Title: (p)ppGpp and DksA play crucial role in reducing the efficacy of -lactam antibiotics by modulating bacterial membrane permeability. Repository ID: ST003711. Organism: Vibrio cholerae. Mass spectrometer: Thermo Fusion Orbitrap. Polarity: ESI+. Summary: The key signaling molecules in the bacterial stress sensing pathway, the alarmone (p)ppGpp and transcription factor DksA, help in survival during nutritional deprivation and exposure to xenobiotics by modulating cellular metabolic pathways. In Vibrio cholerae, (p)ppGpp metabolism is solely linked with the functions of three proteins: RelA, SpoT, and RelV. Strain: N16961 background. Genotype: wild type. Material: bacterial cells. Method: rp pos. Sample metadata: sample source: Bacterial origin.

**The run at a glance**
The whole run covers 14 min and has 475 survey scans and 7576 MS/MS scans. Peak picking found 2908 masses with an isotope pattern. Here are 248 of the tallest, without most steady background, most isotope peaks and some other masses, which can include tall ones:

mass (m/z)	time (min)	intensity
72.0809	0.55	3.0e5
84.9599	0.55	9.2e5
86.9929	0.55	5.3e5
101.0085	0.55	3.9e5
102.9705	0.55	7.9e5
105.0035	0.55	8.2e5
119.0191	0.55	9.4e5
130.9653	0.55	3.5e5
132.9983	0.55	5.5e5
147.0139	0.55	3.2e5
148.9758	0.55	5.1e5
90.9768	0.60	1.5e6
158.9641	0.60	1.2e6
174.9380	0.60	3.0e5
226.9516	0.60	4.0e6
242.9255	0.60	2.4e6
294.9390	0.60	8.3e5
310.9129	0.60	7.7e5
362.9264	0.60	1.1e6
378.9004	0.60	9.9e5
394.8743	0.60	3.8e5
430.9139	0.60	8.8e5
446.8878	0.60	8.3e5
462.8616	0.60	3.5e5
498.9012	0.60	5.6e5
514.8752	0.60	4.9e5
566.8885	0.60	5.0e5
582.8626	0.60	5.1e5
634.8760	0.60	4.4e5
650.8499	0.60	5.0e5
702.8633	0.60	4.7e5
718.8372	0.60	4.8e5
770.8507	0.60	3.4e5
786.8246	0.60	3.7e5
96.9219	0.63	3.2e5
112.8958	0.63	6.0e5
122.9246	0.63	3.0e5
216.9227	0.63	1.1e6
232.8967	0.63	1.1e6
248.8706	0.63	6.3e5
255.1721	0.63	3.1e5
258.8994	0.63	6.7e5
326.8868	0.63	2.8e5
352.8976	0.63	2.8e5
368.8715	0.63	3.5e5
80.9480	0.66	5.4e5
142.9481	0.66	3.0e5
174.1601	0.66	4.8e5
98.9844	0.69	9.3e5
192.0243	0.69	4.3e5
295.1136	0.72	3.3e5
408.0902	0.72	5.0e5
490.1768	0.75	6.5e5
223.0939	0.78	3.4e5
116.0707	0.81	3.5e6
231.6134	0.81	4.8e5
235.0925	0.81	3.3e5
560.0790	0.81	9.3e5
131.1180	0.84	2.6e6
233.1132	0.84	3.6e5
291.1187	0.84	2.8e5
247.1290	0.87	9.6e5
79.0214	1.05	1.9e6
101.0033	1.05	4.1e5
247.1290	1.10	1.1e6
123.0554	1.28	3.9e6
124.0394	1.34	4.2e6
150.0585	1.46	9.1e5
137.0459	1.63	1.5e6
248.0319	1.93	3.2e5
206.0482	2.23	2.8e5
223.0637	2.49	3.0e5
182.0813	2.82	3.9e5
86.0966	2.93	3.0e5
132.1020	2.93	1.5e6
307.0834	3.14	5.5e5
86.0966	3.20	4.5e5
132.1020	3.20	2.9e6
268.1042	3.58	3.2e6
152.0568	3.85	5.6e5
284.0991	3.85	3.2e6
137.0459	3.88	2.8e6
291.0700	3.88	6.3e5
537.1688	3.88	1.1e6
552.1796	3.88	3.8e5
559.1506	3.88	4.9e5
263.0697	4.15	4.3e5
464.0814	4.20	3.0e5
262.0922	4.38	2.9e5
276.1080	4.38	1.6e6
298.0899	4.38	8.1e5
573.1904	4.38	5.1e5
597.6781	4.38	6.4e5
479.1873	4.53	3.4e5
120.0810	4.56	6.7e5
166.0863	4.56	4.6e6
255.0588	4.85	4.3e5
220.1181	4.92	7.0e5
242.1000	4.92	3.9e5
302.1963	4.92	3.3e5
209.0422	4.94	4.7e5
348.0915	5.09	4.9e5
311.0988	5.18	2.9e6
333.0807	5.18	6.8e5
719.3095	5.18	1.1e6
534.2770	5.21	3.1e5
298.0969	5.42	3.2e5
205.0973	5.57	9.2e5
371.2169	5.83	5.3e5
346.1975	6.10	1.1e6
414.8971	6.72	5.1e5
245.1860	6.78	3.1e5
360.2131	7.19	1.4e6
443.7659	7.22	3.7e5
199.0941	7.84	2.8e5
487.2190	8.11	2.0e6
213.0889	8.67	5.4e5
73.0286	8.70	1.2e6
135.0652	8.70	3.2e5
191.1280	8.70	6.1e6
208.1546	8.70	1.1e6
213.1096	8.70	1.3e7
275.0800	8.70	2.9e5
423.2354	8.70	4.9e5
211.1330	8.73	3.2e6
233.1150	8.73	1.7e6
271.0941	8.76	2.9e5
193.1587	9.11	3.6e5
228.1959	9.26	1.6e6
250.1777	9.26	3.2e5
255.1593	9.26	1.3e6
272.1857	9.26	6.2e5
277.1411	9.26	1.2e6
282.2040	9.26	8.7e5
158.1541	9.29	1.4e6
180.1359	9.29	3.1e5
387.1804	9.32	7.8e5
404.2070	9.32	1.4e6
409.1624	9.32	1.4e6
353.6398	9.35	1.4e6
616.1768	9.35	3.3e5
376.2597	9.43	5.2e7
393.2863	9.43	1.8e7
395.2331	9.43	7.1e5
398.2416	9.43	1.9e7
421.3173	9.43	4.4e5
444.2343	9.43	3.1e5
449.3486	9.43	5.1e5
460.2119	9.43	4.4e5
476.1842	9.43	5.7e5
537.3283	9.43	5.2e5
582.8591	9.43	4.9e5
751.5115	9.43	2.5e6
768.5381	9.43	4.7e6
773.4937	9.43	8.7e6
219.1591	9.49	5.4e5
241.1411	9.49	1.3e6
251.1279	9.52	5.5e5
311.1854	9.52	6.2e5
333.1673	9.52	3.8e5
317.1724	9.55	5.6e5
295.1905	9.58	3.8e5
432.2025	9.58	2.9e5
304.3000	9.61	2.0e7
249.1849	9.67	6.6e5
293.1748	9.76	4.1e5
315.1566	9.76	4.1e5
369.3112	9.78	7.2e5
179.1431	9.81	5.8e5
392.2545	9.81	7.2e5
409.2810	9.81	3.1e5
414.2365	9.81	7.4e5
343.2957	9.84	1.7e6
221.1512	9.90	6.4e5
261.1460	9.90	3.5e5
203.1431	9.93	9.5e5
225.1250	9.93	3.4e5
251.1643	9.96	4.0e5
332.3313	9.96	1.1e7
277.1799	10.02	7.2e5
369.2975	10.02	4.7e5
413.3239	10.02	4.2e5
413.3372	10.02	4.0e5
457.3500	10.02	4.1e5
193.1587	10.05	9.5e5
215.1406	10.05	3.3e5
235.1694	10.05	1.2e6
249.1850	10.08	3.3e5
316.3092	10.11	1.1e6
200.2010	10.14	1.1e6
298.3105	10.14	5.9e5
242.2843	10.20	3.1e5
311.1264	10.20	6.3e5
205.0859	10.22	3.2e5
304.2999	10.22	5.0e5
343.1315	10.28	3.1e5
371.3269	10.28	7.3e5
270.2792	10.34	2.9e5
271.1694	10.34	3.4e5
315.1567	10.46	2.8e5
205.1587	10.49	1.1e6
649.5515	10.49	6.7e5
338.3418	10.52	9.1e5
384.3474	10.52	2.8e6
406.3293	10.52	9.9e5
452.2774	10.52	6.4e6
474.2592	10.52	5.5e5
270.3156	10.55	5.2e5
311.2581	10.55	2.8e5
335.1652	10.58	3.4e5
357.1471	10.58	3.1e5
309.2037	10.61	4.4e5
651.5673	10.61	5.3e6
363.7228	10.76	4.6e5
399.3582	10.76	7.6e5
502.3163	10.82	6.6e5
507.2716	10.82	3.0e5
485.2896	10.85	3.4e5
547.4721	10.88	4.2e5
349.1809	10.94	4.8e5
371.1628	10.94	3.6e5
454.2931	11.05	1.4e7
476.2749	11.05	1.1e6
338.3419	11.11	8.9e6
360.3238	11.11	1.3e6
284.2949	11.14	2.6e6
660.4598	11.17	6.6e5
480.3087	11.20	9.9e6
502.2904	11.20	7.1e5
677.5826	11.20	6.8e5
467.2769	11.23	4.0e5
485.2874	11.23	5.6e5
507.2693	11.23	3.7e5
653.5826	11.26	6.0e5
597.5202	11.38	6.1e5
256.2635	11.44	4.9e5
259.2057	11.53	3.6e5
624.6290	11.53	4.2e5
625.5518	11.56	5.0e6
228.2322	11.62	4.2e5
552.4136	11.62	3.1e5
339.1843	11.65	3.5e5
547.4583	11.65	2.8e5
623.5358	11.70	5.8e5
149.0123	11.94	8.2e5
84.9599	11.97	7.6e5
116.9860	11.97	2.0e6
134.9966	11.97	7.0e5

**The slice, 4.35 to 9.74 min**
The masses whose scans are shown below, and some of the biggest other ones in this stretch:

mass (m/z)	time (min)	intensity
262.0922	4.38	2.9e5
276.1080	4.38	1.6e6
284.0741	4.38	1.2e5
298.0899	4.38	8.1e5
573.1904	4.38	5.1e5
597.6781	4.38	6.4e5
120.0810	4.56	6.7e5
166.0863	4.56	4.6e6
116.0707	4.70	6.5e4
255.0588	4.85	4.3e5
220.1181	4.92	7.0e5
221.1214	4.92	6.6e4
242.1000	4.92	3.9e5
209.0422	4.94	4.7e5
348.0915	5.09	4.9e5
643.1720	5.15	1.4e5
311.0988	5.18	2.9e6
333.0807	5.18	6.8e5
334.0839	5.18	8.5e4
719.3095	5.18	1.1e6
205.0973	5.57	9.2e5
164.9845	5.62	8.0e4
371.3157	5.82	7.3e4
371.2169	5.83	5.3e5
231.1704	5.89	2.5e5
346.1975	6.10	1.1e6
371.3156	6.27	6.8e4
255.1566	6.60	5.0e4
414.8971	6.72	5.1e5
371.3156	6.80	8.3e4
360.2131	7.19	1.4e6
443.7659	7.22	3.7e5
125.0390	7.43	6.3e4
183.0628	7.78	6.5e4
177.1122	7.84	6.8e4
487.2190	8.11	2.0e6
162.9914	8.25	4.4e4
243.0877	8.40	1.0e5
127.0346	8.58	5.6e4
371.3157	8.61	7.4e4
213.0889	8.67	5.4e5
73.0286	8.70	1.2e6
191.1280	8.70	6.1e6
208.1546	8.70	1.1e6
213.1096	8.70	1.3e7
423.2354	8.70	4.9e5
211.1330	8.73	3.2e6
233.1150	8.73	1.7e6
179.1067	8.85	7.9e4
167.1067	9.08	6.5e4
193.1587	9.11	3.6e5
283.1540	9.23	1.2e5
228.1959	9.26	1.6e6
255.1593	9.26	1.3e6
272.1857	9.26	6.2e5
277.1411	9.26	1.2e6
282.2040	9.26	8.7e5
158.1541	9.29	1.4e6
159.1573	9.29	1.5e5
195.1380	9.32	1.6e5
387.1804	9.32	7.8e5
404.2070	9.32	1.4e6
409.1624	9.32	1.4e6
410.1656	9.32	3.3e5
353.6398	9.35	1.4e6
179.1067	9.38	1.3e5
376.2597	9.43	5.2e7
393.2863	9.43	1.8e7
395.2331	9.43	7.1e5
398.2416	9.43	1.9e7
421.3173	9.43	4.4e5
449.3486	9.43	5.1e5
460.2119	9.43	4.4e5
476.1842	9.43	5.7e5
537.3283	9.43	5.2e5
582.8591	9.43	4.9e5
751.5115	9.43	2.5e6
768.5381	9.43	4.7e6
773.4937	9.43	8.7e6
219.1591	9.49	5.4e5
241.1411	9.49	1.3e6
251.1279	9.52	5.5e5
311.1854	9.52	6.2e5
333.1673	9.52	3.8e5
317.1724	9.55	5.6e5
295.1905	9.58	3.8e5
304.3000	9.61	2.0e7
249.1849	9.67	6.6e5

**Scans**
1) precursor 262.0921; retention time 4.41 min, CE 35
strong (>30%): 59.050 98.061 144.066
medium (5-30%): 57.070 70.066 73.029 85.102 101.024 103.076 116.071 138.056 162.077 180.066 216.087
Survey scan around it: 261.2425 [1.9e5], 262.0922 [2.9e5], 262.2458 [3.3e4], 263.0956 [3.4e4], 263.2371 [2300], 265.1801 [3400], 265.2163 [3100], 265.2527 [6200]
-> [M+H]+ of C10H15NO7, probably 2-(3-carboxypropanoylamino)hexanedioic acid, O=C(O)CCCC(NC(=O)CCC(=O)O)C(=O)O. Confidence 0.74. Likely class: Carboxylic acids and derivatives.
Ranked candidates for C10H15NO7 [M+H]+:
- 2-(3-carboxypropanoylamino)hexanedioic acid, O=C(O)CCCC(NC(=O)CCC(=O)O)C(=O)O 0.74
- something else 0.26
Annotated peaks:
- 216.087 C9H14NO5+
- 180.066 C9H10NO3+
- 162.077 C6H12NO4+
- 144.066 C6H10NO3+
- 138.056 C7H8NO2+
- 116.071 C5H10NO2+
- 103.076 C5H11O2+
- 101.024 C4H5O3+
- 98.061 C5H8NO+
- 85.102 C6H13+
- 73.029 C3H5O2+
- 70.066 C4H8N+
- 59.050 C3H7O+
- 57.070 C4H9+

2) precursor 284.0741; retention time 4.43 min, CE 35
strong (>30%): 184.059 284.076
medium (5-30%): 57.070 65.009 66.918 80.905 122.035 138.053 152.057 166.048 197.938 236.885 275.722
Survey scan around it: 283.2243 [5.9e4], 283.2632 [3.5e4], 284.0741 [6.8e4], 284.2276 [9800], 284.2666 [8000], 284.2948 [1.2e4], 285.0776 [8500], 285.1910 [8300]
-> Elutes with scan 1, and together they fit one molecule, C10H15NO7, as [M+H]+ there and [M+Na]+ here. So this ion is probably C10H15NNaO7+.

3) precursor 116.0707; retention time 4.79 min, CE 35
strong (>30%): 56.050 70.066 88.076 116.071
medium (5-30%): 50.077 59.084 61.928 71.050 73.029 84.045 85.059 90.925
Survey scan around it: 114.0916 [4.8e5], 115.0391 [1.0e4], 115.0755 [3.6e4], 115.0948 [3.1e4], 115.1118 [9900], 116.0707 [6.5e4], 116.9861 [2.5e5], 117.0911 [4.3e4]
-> C5H10NO2+; most likely C5H9NO2 as [M+H]+. No structure assigned. Confidence 0.84.
Annotated peaks:
- 116.071 precursor
- 88.076 C4H10NO+
- 84.045 C4H6NO+
- 73.029 C3H5O2+
- 71.050 C4H7O+
- 70.066 C4H8N+
- 56.050 C3H6N+

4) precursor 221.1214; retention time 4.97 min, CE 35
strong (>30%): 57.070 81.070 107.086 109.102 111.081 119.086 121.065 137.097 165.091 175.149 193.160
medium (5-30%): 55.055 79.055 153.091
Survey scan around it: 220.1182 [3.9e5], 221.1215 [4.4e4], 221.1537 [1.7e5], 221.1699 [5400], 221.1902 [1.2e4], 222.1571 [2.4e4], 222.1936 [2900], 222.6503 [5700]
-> [M+H]+ of C9H17NO5, probably pantothenic acid, CC(C)(CO)C(O)C(=O)NCCC(=O)O. What was isolated is the M+1 isotope of that ion. Confidence 0.80. The spectrum may be mixed.

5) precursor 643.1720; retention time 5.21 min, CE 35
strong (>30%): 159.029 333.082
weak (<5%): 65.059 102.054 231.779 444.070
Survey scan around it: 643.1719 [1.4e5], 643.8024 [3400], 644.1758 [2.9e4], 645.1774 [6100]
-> Ranked ion formulas (unconfirmed): C23H32N4NaO16+ 0.09. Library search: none.

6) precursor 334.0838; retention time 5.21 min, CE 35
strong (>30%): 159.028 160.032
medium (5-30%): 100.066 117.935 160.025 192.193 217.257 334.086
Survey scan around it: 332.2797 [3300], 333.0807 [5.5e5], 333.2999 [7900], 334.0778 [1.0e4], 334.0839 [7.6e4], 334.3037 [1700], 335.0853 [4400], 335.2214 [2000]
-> Composition C12H14N4NaO6+; not identified further. What was isolated is the M+1 isotope of that ion. Confidence 0.96.

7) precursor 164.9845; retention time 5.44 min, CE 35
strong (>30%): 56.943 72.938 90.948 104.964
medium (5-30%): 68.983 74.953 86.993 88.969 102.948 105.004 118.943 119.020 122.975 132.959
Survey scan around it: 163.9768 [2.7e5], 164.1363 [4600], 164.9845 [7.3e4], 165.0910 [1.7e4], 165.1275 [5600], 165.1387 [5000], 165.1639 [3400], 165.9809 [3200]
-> Reads as inorganic or metal-containing ion. Confidence 0.80.

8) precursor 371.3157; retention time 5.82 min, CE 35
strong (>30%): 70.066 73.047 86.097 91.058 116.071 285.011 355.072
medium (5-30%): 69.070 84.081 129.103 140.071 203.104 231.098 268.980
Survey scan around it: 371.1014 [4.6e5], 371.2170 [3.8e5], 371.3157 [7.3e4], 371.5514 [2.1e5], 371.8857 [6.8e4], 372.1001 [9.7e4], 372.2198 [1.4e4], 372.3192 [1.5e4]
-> Fragments with one fitting formula: 140.071 C7H10NO2+, 129.103 C6H13N2O+, 116.071 C5H10NO2+, 86.097 C5H12N+, 84.081 C5H10N+, 70.066 C4H8N+, 69.070 C5H9+. No confident formula. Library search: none. The spectrum may be mixed.

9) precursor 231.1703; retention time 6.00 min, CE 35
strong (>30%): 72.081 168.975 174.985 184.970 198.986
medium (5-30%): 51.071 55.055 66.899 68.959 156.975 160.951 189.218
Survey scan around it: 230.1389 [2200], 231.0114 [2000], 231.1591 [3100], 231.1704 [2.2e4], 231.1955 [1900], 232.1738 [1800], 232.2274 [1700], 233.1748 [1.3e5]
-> C11H23N2O3+; most likely C11H22N2O3 as [M+H]+. No structure assigned. Much of the strong signal is not assigned to this ion.

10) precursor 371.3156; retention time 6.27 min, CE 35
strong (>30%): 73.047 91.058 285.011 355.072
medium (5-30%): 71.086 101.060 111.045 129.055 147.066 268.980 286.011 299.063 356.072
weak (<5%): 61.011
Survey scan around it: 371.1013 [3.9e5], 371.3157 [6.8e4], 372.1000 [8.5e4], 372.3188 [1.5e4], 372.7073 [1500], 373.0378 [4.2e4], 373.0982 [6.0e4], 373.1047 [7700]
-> Composition C22H43O4+; not identified further. Much of the strong signal is not assigned to this ion. The spectrum may be mixed.

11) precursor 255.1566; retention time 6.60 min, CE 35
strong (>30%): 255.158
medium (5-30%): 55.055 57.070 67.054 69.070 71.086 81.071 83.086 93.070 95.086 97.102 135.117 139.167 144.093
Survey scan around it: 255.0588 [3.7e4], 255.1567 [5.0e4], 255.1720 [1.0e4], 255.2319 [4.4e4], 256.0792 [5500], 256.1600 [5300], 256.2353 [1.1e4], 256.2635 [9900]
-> Tentative composition C12H24NaO4+. Another ion of the same compound would help confirm this. Confidence 0.90. The spectrum may be mixed.
Annotated peaks:
- 255.158 precursor
- 135.117 C10H15+
- 97.102 C7H13+
- 95.086 C7H11+
- 93.070 C7H9+
- 83.086 C6H11+
- 81.071 C6H9+
- 71.086 C5H11+
- 69.070 C5H9+
- 67.054 C5H7+
- 57.070 C4H9+
- 55.055 C4H7+

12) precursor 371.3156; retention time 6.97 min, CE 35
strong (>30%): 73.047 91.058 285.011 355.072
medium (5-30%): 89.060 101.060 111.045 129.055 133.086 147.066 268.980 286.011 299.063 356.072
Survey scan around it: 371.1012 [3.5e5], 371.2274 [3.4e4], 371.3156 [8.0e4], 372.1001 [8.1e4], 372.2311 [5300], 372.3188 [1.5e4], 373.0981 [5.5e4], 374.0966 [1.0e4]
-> Composition C22H43O4+; not identified further. Much of the strong signal is not assigned to this ion. The spectrum may be mixed.

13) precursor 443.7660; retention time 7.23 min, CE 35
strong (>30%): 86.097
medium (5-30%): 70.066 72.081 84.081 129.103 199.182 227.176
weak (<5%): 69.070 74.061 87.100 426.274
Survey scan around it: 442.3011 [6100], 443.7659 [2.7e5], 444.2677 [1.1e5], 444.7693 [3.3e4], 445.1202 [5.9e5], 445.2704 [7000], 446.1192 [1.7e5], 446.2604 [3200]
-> Reads as multiply charged ion. Another ion of the same compound would help confirm this. Confidence 0.90.

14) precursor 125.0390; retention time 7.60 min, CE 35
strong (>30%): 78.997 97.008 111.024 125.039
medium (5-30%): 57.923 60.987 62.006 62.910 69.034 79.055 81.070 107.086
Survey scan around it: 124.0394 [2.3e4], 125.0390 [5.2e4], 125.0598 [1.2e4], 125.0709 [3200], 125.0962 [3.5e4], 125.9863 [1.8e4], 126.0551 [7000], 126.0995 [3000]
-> Reads as aluminium adduct ion (AlC2H10O4+). This scan alone may not settle the call. Confidence 0.84. The spectrum may be mixed.

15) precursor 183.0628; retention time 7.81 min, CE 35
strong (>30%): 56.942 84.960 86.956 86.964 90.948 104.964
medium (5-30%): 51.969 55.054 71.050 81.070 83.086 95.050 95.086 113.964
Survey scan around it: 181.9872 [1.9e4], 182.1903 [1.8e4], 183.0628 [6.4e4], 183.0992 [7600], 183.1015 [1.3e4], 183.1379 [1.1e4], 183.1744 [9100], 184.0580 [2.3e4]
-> Fragments with one fitting formula: 83.086 C6H11+, 81.070 C6H9+, 71.050 C4H7O+, 55.054 C4H7+. No confident formula. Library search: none.

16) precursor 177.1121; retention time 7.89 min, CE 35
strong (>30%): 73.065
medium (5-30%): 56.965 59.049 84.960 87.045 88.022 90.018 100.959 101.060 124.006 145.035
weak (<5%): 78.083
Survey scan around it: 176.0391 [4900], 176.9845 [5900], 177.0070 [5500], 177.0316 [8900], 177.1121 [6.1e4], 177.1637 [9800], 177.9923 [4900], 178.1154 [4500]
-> C8H17O4+; most likely C8H16O4 as [M+H]+. No structure assigned. Confidence 0.87.
Annotated peaks:
- 101.060 C5H9O2+
- 87.045 C4H7O2+
- 73.065 C4H9O+
- 59.049 C3H7O+

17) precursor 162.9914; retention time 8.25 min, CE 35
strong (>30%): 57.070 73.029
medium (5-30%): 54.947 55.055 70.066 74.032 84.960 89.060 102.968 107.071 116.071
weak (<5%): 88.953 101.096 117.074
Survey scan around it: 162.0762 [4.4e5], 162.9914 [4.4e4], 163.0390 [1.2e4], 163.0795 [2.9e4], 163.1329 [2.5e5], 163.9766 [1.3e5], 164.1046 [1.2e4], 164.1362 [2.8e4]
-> No confident formula. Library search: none. The spectrum may be mixed.

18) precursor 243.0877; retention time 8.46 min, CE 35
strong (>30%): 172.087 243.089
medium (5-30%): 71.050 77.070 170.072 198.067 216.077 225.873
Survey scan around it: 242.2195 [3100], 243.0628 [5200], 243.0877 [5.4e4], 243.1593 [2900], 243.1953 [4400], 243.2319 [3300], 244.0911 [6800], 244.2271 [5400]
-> [M+H]+ of C12H10N4O2, probably lumichrome, Cc1cc2nc3[nH]c(=O)[nH]c(=O)c3nc2cc1C. Confidence 0.79. Likely class: Pteridines and derivatives.
Ranked candidates for C12H10N4O2 [M+H]+:
- lumichrome, Cc1cc2nc3[nH]c(=O)[nH]c(=O)c3nc2cc1C 0.79
- Cc1cc2nc3[nH]c(=O)c(=O)[nH]c3nc2cc1C 0.06
- 8,9-dimethyl-1H-pyrimido[5,4-c]cinnoline-2,4-dione, Cc1cc2nnc3c(=O)[nH]c(=O)[nH]c3c2cc1C 0.03
- something else 0.12
Annotated peaks:
- 243.089 precursor
- 216.077 C11H10N3O2+
- 198.067 C11H8N3O+
- 172.087 C10H10N3+
- 170.072 C10H8N3+
- 71.050 C4H7O+

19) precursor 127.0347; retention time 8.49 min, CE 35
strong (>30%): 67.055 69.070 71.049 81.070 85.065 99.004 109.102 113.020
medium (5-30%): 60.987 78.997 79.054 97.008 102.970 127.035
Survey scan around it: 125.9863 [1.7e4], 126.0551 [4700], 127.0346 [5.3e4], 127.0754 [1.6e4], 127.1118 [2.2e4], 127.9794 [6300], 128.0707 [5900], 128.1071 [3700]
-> Losses from the precursor: C2H4 to 99.004. Fragments with one fitting formula: 67.055 C5H7+. No confident formula. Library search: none.

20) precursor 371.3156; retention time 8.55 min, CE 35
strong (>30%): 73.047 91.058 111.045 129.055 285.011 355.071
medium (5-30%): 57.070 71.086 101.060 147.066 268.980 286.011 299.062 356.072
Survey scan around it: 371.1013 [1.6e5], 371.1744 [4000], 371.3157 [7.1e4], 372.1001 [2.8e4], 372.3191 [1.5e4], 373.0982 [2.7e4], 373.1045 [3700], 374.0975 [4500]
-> Composition C22H43O4+; not identified further. Much of the strong signal is not assigned to this ion. The spectrum may be mixed.

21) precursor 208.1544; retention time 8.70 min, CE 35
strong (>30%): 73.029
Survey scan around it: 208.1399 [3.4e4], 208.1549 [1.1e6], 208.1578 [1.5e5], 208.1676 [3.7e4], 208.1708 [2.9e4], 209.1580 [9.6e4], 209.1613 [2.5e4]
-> [M+NH4]+ of C9H18O4; best candidate, uncertain: 2-(2-butoxyethoxy)ethyl formate, CCCCOCCOCCOC=O. Confidence 0.69. The spectrum may be mixed.
Ranked candidates for C9H18O4 [M+NH4]+:
- 2-(2-butoxyethoxy)ethyl formate, CCCCOCCOCCOC=O 0.69
- something else 0.31
Annotated peaks:
- 73.029 C3H5O2+

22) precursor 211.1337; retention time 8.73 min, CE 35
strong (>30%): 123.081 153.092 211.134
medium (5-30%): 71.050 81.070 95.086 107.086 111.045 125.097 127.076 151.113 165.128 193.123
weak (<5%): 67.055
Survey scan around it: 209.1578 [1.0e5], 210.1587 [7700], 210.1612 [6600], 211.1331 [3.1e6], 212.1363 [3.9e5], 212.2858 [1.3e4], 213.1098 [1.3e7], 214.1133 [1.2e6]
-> C12H19O3+; most likely C12H18O3 as [M+H]+. No structure assigned. Confidence 0.79.
Annotated peaks:
- 211.134 precursor
- 193.123 C12H17O2+
- 165.128 C11H17O+
- 153.092 C9H13O2+
- 151.113 C10H15O+
- 127.076 C7H11O2+
- 125.097 C8H13O+
- 123.081 C8H11O+
- 111.045 C6H7O2+
- 107.086 C8H11+
- 95.086 C7H11+
- 81.070 C6H9+
- 71.050 C4H7O+

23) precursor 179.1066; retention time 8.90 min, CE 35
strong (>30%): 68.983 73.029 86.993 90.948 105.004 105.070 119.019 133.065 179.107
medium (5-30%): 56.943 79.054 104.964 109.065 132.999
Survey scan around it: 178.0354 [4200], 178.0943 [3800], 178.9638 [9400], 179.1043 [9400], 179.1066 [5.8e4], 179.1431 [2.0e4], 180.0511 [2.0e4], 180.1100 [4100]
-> C11H15O2+; most likely C11H14O2 as [M+H]+. No structure assigned. Much of the strong signal is not assigned to this ion.

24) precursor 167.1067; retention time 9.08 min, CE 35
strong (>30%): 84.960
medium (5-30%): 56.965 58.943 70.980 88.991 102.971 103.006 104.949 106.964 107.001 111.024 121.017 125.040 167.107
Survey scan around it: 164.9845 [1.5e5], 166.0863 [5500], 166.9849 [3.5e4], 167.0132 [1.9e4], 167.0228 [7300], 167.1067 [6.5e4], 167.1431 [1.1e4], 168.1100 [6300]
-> Tentative composition C10H15O2+. Much of the strong signal is not assigned to this ion. The spectrum may be mixed.

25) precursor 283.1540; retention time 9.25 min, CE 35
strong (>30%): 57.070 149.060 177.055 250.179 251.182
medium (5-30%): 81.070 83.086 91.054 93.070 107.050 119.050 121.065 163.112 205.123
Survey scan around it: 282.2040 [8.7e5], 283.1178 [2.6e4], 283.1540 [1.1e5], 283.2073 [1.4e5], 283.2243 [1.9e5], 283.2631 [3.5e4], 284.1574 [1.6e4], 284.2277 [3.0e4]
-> Tentative composition C15H23O5+. The spectrum may be mixed.

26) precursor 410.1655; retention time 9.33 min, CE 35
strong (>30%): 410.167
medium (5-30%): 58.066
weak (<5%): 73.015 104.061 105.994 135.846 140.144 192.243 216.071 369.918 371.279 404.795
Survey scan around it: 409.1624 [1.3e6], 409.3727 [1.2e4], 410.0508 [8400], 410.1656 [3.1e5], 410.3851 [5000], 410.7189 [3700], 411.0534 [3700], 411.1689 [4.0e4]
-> Fragments with one fitting formula: 140.144 C9H18N+, 58.066 C3H8N+. No confident formula. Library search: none.

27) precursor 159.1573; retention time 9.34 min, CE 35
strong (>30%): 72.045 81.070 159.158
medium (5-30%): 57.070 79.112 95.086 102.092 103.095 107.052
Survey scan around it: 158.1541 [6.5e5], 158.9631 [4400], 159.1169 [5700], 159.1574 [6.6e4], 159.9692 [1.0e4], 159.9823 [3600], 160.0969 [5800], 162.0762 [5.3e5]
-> C9H20NO+; most likely C9H19NO as [M+H]+. No structure assigned. What was isolated is the M+1 isotope of that ion. Confidence 0.91.

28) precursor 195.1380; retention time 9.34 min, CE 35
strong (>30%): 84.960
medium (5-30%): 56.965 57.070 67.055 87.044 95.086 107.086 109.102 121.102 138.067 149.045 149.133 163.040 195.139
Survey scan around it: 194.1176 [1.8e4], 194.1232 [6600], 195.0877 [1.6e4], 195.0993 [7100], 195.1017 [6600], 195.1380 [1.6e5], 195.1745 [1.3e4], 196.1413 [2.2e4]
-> Tentative composition C12H19O2+. Much of the strong signal is not assigned to this ion.

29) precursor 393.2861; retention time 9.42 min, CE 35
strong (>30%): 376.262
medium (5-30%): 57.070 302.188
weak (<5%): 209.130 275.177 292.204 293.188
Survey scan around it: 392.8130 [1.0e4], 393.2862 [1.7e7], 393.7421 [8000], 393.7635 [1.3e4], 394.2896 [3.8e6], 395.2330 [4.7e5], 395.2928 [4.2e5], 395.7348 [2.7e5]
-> [M+NH4]+ of C21H33N3O3; best candidate, uncertain: CC(C)(C)C(=O)Nc1cc(NC(=O)C(C)(C)C)cc(NC(=O)C(C)(C)C)c1. Confidence 0.66.
Ranked candidates for C21H33N3O3 [M+NH4]+:
- CC(C)(C)C(=O)Nc1cc(NC(=O)C(C)(C)C)cc(NC(=O)C(C)(C)C)c1 0.66
- N-[3,5-bis(2-methylbutanoylamino)phenyl]-2-methylbutanamide, CCC(C)C(=O)Nc1cc(NC(=O)C(C)CC)cc(NC(=O)C(C)CC)c1 0.05
- something else 0.29
Annotated peaks:
- 376.262 C21H34N3O3+
- 293.188 C16H25N2O3+
- 209.130 C11H17N2O2+
- 57.070 C4H9+

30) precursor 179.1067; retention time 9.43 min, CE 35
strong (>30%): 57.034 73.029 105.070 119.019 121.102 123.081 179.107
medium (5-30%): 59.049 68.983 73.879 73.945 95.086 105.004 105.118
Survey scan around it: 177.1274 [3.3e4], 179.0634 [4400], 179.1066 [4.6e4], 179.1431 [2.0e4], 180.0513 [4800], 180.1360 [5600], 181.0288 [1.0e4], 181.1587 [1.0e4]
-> C11H15O2+; most likely C11H14O2 as [M+H]+. No structure assigned. Confidence 0.90.
Ranked candidates for C11H14O2 [M+H]+:
- 1-phenylethyl propionate, CCC(=O)OC(C)c1ccccc1 0.47
- something else 0.53
Annotated peaks:
- 179.107 precursor
- 123.081 C8H11O+
- 121.102 C9H13+
- 105.070 C8H9+
- 95.086 C7H11+
- 73.029 C3H5O2+
- 59.049 C3H7O+
- 57.034 C3H5O+

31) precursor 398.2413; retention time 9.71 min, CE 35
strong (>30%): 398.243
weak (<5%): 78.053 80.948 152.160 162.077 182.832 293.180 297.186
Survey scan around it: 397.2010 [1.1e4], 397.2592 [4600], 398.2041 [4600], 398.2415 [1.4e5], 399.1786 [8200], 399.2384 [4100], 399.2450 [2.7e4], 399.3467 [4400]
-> This mass peaks at the same time as that of scan 29, and together they fit one molecule, C21H33N3O3, as [M+NH4]+ there and [M+Na]+ here. That would make the ion C21H33N3NaO3+.

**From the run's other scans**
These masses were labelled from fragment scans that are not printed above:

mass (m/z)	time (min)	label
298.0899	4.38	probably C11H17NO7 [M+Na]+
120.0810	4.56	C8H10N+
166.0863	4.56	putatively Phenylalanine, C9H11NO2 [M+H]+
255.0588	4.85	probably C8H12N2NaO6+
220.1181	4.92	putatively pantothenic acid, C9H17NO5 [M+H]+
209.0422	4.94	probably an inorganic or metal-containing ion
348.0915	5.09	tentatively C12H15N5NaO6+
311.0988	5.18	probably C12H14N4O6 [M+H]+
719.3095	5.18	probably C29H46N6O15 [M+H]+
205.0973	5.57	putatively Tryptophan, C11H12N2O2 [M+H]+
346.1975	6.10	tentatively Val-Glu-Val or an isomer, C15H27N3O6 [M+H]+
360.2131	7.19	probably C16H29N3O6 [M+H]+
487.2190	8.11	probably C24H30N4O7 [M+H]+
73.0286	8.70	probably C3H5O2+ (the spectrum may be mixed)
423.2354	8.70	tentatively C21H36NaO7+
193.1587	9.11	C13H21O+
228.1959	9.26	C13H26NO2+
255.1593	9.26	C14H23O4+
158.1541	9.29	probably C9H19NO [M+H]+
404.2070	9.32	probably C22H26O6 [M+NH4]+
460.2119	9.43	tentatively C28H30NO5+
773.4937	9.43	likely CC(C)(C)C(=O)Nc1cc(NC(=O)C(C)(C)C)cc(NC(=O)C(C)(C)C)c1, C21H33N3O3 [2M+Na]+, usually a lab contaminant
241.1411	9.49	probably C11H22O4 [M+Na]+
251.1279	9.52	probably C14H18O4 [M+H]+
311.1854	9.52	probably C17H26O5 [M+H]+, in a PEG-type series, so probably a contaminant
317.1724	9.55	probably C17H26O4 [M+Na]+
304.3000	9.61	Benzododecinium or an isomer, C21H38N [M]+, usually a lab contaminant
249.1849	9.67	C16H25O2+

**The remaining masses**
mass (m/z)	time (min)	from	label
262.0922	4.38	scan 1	likely 2-(3-carboxypropanoylamino)hexanedioic acid, C10H15NO7 [M+H]+
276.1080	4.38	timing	probably [M+H]+ of the molecule that gives 298.0899 (C11H17NO7)
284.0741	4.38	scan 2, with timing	probably [M+Na]+ of the molecule that gives 262.0922 (likely 2-(3-carboxypropanoylamino)hexanedioic acid)
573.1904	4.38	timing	probably [2M+Na]+ of the molecule that gives 298.0899 (C11H17NO7)
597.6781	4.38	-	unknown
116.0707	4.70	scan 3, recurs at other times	probably C5H9NO2 [M+H]+ (perhaps background, or a peak's tail)
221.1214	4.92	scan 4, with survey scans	probably an isotope peak of 220.1181
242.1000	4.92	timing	probably [M+Na]+ of the molecule that gives 220.1181 (putatively pantothenic acid)
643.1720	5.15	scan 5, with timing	probably [2M+Na]+ of the molecule that gives 311.0988 (C12H14N4O6)
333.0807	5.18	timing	probably [M+Na]+ of the molecule that gives 311.0988 (C12H14N4O6)
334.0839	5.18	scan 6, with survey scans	probably an isotope peak of 333.0807
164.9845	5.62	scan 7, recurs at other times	probably an inorganic or metal-containing ion (perhaps background, or a peak's tail)
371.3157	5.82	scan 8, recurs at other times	unknown (perhaps background, or a peak's tail)
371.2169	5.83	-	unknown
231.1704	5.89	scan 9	probably C11H22N2O3 [M+H]+ (the spectrum may be mixed)
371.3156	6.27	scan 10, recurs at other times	probably C22H43O4+ (the spectrum may be mixed) (perhaps background, or a peak's tail)
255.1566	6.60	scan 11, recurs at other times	tentatively C12H24NaO4+ (the spectrum may be mixed) (perhaps background, or a peak's tail)
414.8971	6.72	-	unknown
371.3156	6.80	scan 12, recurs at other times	probably C22H43O4+ (the spectrum may be mixed) (perhaps background, or a peak's tail)
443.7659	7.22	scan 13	probably a multiply charged ion
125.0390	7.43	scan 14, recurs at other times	probably an aluminium adduct ion (perhaps background, or a peak's tail)
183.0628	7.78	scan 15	unknown
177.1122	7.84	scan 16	probably C8H16O4 [M+H]+
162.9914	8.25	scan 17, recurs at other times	unknown (perhaps background, or a peak's tail)
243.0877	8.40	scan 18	likely lumichrome, C12H10N4O2 [M+H]+
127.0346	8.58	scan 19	unknown
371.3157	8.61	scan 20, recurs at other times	probably C22H43O4+ (the spectrum may be mixed) (perhaps background, or a peak's tail)
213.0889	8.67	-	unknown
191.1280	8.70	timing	probably [M+H]+ of the molecule that gives 208.1546 (tentatively 2-(2-butoxyethoxy)ethyl formate)
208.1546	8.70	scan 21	tentatively 2-(2-butoxyethoxy)ethyl formate, C9H18O4 [M+NH4]+ (the spectrum may be mixed)
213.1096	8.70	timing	probably [M+Na]+ of the molecule that gives 208.1546 (tentatively 2-(2-butoxyethoxy)ethyl formate)
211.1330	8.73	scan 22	probably C12H18O3 [M+H]+
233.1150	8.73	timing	probably [M+Na]+ of the molecule that gives 211.1330 (C12H18O3)
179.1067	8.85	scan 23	probably C11H14O2 [M+H]+ (the spectrum may be mixed), in a PEG-type series, so probably a contaminant
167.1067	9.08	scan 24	tentatively C10H15O2+ (the spectrum may be mixed)
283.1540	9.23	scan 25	tentatively C15H23O5+ (the spectrum may be mixed)
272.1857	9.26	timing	probably [M+NH4]+ of the molecule that gives 255.1593 (C14H22O4)
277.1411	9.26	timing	probably [M+Na]+ of the molecule that gives 255.1593 (C14H22O4)
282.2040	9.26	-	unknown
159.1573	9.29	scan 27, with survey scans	probably an isotope peak of 158.1541
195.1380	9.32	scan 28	tentatively C12H19O2+ (the spectrum may be mixed)
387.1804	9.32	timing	probably [M+H]+ of the molecule that gives 404.2070 (C22H26O6)
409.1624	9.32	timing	probably [M+Na]+ of the molecule that gives 404.2070 (C22H26O6)
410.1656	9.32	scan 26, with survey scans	probably an isotope peak of 409.1624
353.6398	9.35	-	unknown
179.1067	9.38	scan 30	probably C11H14O2 [M+H]+, in a PEG-type series, so probably a contaminant
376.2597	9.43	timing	probably [M+H]+ of the molecule that gives 773.4937 (C21H33N3O3), usually a lab contaminant
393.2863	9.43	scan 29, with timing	probably [M+NH4]+ of the molecule that gives 773.4937 (C21H33N3O3), usually a lab contaminant
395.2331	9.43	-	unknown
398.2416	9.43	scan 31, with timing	probably [M+Na]+ of the molecule that gives 773.4937 (C21H33N3O3), usually a lab contaminant
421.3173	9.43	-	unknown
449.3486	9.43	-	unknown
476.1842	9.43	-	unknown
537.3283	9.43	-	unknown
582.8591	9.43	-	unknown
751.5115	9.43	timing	probably [2M+H]+ of the molecule that gives 773.4937 (C21H33N3O3), usually a lab contaminant
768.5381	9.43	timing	probably [2M+NH4]+ of the molecule that gives 773.4937 (C21H33N3O3), usually a lab contaminant
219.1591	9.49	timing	probably [M+H]+ of the molecule that gives 241.1411 (C11H22O4)
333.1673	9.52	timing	probably [M+Na]+ of the molecule that gives 311.1854 (C17H26O5), in a PEG-type series, so probably a contaminant
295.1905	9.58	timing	probably [M+H]+ of the molecule that gives 317.1724 (C17H26O4)

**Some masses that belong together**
- At 4.38 min, 2 masses probably come from one molecule, likely 2-(3-carboxypropanoylamino)hexanedioic acid (C10H15NO7): 262.0922 [M+H]+ and 284.0741 [M+Na]+.
- At 4.38 min, 3 masses probably come from one molecule, C11H17NO7: 298.0899 [M+Na]+, 276.1080 [M+H]+ and 573.1904 [2M+Na]+.
- At 4.92 min, 2 masses probably come from one molecule, putatively pantothenic acid (C9H17NO5): 220.1181 [M+H]+ and 242.1000 [M+Na]+.
- At 5.18 min, 3 masses probably come from one molecule, C12H14N4O6: 311.0988 [M+H]+, 333.0807 [M+Na]+ and 643.1720 [2M+Na]+.
- At 8.70 min, 3 masses probably come from one molecule, tentatively 2-(2-butoxyethoxy)ethyl formate (C9H18O4): 208.1546 [M+NH4]+, 191.1280 [M+H]+ and 213.1096 [M+Na]+.
- At 8.73 min, 2 masses probably come from one molecule, C12H18O3: 211.1330 [M+H]+ and 233.1150 [M+Na]+.
- At 9.26 min, 3 masses probably come from one molecule, C14H22O4: 255.1593 [M+H]+, 277.1411 [M+Na]+ and 272.1857 [M+NH4]+.
- At 9.32 min, 3 masses probably come from one molecule, C22H26O6: 404.2070 [M+NH4]+, 387.1804 [M+H]+ and 409.1624 [M+Na]+.
- At 9.43 min, 6 masses probably come from one molecule, likely CC(C)(C)C(=O)Nc1cc(NC(=O)C(C)(C)C)cc(NC(=O)C(C)(C)C)c1 (C21H33N3O3), usually a lab contaminant: 773.4937 [2M+Na]+, 376.2597 [M+H]+, 398.2416 [M+Na]+, 393.2863 [M+NH4]+, 751.5115 [2M+H]+ and 768.5381 [2M+NH4]+.
- At 9.49 min, 2 masses probably come from one molecule, C11H22O4: 241.1411 [M+Na]+ and 219.1591 [M+H]+.
- At 9.52 min, 2 masses probably come from one molecule, C17H26O5, in a PEG-type series, so probably a contaminant: 311.1854 [M+H]+ and 333.1673 [M+Na]+.
- At 9.55 min, 2 masses probably come from one molecule, C17H26O4: 317.1724 [M+Na]+ and 295.1905 [M+H]+.